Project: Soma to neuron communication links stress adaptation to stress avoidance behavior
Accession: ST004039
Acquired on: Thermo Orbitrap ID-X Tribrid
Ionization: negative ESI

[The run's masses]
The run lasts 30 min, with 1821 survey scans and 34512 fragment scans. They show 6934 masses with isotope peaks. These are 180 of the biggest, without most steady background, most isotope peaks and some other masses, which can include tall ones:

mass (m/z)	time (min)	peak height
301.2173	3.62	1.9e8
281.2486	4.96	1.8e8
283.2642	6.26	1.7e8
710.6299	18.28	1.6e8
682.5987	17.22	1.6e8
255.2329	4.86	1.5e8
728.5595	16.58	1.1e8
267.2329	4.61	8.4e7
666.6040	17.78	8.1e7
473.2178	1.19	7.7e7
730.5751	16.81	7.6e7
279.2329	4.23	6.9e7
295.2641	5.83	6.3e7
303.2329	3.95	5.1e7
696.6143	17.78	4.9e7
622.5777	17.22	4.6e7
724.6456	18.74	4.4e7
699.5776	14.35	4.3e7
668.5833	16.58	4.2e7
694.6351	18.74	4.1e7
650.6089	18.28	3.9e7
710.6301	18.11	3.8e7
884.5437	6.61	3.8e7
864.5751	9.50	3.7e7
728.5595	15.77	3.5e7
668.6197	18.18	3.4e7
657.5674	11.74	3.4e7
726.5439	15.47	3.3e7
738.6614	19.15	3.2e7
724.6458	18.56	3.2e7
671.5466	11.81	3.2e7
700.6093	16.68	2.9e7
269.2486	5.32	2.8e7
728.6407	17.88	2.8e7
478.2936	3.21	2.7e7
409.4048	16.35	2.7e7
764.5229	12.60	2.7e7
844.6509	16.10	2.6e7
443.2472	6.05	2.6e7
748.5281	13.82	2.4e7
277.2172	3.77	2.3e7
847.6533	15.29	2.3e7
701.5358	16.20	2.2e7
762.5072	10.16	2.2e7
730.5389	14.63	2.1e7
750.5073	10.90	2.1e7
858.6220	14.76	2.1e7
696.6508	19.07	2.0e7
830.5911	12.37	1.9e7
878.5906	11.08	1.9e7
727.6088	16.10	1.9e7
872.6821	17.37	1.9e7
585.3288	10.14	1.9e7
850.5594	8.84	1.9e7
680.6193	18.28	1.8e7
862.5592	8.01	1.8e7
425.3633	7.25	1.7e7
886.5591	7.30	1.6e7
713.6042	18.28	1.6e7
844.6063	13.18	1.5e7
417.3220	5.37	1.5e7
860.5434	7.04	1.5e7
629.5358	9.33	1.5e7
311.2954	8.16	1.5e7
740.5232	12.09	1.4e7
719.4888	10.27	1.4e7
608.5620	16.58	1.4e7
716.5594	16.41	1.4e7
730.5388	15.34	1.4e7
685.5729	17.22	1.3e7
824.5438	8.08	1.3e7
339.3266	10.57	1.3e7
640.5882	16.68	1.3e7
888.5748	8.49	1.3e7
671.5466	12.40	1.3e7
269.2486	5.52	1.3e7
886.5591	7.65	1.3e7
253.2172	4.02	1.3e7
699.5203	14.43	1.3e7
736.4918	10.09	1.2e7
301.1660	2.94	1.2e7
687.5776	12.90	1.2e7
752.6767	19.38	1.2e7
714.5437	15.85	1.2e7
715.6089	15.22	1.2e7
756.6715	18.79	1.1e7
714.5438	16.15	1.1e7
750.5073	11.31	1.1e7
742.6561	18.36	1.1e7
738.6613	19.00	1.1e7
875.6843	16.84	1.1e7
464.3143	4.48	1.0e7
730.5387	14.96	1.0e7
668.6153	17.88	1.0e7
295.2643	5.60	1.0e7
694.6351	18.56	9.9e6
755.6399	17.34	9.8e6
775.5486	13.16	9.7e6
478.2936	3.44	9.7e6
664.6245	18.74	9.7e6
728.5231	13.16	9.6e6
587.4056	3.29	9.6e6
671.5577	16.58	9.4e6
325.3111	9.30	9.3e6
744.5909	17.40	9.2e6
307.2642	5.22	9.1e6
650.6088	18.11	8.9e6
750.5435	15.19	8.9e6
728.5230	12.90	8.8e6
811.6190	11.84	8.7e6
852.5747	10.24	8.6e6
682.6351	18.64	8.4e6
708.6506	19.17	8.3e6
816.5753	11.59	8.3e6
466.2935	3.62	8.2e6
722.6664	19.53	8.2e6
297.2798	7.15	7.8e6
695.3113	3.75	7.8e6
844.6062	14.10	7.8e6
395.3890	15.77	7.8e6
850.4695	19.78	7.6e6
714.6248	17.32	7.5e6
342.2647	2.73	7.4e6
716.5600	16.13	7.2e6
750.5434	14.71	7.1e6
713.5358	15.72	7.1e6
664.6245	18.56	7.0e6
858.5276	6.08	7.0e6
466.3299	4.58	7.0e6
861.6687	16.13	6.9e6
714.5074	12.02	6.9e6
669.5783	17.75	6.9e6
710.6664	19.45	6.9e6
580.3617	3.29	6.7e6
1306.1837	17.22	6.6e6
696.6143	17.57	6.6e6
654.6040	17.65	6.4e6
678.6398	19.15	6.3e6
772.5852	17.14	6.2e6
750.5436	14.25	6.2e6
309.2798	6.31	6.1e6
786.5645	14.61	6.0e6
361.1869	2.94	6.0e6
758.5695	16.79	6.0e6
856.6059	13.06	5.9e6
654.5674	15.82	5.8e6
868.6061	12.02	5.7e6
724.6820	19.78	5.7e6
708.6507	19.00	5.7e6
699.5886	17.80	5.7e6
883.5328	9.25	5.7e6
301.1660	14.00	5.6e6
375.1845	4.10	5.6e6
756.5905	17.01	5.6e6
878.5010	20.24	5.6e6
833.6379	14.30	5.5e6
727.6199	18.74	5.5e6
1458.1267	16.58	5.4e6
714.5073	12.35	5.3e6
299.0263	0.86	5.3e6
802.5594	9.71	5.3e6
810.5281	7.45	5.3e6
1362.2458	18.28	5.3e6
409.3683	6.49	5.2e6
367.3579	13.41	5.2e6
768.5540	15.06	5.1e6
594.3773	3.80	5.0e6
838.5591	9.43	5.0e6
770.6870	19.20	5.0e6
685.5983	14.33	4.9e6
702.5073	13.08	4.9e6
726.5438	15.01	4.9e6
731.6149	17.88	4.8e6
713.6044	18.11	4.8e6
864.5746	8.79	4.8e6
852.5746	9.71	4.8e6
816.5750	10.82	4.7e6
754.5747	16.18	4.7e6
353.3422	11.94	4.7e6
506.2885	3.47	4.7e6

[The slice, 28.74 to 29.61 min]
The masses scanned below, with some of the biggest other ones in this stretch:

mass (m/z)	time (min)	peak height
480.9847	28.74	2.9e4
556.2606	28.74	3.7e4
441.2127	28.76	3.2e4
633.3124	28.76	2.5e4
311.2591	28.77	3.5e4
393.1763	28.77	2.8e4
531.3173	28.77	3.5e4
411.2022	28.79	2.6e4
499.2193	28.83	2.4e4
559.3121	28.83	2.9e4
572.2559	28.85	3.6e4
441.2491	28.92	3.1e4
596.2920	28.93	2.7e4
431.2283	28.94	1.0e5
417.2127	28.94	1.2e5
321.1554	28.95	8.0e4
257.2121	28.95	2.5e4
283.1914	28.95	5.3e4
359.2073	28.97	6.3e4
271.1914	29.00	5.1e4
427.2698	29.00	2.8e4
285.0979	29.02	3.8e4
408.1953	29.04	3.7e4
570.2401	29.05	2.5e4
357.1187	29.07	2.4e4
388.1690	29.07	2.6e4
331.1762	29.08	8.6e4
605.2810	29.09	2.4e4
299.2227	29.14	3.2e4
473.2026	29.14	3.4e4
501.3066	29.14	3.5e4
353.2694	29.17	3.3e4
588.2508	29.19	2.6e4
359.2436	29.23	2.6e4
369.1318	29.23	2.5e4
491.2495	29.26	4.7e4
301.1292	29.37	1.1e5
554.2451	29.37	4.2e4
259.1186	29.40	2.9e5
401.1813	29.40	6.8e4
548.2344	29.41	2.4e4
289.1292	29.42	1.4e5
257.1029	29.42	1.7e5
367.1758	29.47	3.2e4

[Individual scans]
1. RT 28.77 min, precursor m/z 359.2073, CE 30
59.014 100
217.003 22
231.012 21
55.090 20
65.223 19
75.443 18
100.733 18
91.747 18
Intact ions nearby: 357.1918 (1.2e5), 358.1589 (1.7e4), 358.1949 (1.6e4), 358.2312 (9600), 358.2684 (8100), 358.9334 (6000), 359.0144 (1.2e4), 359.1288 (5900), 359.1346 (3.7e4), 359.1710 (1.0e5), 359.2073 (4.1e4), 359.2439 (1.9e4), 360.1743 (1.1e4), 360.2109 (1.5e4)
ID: Tentative composition C18H31O7-. Some main peaks are unassigned, so the spectrum may be mixed. The spectrum may be mixed.

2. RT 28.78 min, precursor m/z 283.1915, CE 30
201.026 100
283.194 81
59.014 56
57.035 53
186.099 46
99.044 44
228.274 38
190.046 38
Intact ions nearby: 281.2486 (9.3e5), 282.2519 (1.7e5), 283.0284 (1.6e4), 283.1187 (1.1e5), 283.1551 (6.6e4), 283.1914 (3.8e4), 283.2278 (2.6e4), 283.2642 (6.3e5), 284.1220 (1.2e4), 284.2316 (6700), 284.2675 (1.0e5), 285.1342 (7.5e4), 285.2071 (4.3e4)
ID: The ion is C16H27O4-. A better scan would help confirm this. The spectrum may be mixed.

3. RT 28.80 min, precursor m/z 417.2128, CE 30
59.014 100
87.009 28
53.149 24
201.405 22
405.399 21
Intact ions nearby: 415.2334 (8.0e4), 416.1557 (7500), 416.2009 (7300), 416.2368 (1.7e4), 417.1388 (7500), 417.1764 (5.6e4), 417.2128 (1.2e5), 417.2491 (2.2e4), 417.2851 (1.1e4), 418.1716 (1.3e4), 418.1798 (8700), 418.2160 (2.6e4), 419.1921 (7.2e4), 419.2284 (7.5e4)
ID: The ion is C20H33O9-. A better scan would help confirm this.
Peak assignments:
  59.014 C2H3O2-
  87.009 C3H3O3-

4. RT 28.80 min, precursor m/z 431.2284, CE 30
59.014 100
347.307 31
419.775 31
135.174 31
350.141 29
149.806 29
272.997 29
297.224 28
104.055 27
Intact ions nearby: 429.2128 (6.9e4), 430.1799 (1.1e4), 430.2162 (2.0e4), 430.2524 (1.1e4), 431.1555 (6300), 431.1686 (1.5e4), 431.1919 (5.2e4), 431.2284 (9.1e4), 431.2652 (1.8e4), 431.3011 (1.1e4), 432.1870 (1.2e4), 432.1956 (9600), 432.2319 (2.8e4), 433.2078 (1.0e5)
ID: The ion is C21H35O9-. A better scan would help confirm this. Some main peaks are unassigned, so the spectrum may be mixed. The spectrum may be mixed.

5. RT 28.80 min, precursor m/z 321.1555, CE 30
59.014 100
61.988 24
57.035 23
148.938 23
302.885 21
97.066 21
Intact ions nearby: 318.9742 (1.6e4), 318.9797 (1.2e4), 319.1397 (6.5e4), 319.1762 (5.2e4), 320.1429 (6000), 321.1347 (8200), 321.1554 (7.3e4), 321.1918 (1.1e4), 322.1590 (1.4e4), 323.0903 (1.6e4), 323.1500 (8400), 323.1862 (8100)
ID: The ion is C14H25O8-. A better scan would help confirm this.
Peak assignments:
  57.035 C3H5O-
  59.014 C2H3O2-
  97.066 C6H9O-

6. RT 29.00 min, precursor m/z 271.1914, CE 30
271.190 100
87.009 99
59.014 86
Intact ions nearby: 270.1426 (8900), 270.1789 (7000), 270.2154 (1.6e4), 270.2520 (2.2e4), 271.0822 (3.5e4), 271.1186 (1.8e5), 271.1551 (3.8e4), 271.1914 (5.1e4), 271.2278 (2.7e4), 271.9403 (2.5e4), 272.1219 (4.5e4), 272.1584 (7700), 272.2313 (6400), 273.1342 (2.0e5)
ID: The ion is C15H27O4-.
Peak assignments:
  59.014 C2H3O2-
  87.009 C3H3O3-
  271.190 precursor

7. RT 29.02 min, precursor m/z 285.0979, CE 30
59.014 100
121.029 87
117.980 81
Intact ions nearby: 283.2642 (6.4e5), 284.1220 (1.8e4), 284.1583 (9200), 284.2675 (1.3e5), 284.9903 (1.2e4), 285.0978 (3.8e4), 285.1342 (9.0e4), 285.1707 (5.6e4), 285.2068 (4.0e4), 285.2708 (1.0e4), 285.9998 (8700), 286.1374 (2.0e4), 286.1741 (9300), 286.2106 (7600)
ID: The ion is C13H17O7-.
Peak assignments:
  59.014 C2H3O2-
  121.029 C7H5O2-
Candidates for C13H18O7 [M-H]-, with the chance of each:
  OCC(O)C(O)C(O)C1COC(c2ccc(O)cc2)O1 5%
  OCC(O)C1OC(c2ccc(O)cc2)OC(CO)C1O 3%
  OCC(O)C(O)C1OC(c2ccc(O)cc2)OCC1O 3%
  OCC1OC(c2ccc(O)cc2)OCC(O)C(O)C1O 3%
  not listed 86%

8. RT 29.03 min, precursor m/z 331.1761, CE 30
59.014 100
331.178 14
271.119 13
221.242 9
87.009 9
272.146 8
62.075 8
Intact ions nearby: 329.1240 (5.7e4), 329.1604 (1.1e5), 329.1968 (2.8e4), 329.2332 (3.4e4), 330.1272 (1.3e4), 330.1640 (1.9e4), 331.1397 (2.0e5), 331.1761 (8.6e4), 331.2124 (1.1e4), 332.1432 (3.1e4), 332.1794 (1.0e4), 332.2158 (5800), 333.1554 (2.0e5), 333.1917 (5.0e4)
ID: The ion is C16H27O7-.
Peak assignments:
  59.014 C2H3O2-
  87.009 C3H3O3-
  271.119 C13H19O6-
  331.178 precursor

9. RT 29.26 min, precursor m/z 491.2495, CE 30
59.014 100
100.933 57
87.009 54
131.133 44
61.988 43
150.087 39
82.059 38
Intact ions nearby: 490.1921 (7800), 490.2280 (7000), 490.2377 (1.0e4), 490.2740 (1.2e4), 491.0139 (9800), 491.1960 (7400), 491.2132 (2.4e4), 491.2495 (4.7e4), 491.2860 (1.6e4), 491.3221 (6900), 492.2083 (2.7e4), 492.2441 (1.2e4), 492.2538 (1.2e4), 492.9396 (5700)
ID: The ion is C23H39O11-. This ion alone may not settle the call. Some main peaks are unassigned, so the spectrum may be mixed. The spectrum may be mixed.

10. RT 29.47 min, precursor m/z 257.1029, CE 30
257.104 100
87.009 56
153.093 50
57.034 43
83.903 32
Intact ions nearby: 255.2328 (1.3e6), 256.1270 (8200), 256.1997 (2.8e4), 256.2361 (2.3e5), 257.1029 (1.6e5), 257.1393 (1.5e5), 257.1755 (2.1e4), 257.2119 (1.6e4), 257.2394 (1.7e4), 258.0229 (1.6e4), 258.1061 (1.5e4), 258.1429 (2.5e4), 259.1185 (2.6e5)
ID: The ion is C12H17O6-.
Peak assignments:
  57.034 C3H5O-
  87.009 C3H3O3-
  153.093 C9H13O2-
  257.104 precursor

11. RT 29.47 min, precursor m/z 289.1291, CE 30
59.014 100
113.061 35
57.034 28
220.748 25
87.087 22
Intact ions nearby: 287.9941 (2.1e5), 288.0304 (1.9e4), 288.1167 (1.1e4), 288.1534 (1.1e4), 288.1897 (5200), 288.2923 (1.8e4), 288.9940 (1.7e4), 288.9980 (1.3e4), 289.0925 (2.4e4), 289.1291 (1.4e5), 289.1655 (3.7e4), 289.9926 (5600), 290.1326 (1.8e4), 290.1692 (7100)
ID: The ion is C13H21O7-.
Peak assignments:
  57.034 C3H5O-
  59.014 C2H3O2-
  113.061 C6H9O2-

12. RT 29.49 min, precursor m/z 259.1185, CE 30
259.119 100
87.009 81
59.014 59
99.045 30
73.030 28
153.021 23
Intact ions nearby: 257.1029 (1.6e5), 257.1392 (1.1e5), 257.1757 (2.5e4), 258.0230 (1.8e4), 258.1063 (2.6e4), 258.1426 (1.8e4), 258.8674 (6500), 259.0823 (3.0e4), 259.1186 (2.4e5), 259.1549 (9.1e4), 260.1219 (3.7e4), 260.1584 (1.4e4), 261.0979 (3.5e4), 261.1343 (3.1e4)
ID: The ion is C12H19O6-.
Peak assignments:
  59.014 C2H3O2-
  73.030 C3H5O2-
  87.009 C3H3O3-
  99.045 C5H7O2-
  259.119 precursor

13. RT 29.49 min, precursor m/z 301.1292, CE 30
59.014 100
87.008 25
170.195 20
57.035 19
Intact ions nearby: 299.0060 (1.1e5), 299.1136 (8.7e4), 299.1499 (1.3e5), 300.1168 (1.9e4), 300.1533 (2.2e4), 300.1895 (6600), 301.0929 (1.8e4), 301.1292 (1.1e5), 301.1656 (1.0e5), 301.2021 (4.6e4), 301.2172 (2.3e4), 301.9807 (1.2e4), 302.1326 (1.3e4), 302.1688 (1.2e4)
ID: The ion is C14H21O7-.
Peak assignments:
  57.035 C3H5O-
  59.014 C2H3O2-
  87.008 C3H3O3-

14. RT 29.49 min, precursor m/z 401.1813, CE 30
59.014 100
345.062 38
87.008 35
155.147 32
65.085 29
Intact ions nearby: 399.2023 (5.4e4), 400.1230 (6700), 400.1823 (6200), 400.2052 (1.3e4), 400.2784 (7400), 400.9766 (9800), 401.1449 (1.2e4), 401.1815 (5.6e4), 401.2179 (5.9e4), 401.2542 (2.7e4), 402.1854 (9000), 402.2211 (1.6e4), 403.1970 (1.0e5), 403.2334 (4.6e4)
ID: The ion is C19H29O9-.
Peak assignments:
  59.014 C2H3O2-
  87.008 C3H3O3-

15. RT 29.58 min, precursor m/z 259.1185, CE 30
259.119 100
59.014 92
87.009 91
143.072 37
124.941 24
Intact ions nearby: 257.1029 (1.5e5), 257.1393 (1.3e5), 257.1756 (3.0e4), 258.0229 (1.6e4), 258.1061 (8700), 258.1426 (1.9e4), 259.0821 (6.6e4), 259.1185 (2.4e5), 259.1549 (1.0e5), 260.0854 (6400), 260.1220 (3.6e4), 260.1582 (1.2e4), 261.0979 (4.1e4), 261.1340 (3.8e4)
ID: The ion is C12H19O6-.
Peak assignments:
  59.014 C2H3O2-
  87.009 C3H3O3-
  143.072 C7H11O3-
  259.119 precursor

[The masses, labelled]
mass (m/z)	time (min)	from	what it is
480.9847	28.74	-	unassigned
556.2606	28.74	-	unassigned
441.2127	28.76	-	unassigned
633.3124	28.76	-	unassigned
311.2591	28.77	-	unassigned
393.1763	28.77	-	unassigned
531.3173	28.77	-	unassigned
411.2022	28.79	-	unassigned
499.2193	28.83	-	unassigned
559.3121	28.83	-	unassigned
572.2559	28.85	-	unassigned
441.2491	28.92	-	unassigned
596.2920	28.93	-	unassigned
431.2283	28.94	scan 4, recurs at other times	probably C21H35O9- (the spectrum may be mixed) (perhaps background, or a peak's tail)
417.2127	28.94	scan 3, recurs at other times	probably C20H33O9- (perhaps background, or a peak's tail)
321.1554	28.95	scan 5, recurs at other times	probably C14H25O8- (perhaps background, or a peak's tail)
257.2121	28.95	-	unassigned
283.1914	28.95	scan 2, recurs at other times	probably C16H27O4- (the spectrum may be mixed) (perhaps background, or a peak's tail)
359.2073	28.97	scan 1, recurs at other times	tentatively C18H31O7- (the spectrum may be mixed) (perhaps background, or a peak's tail)
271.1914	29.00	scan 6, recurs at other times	C15H27O4- (perhaps background, or a peak's tail)
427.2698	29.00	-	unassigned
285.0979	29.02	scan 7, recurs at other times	C13H17O7- (perhaps background, or a peak's tail)
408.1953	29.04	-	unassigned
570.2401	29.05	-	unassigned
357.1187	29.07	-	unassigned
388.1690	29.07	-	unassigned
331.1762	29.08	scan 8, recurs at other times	C16H27O7- (perhaps background, or a peak's tail)
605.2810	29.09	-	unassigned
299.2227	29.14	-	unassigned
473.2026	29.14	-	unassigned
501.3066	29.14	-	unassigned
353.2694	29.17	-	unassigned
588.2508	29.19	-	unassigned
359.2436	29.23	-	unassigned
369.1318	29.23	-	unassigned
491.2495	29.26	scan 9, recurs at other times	probably C23H39O11- (the spectrum may be mixed) (perhaps background, or a peak's tail)
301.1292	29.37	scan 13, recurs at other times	C14H21O7- (perhaps background, or a peak's tail)
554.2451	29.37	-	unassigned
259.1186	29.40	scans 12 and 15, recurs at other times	C12H19O6- (perhaps background, or a peak's tail)
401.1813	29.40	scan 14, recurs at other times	C19H29O9- (perhaps background, or a peak's tail)
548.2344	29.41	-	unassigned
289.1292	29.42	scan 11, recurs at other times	C13H21O7- (perhaps background, or a peak's tail)
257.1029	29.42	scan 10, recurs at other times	C12H17O6- (perhaps background, or a peak's tail)
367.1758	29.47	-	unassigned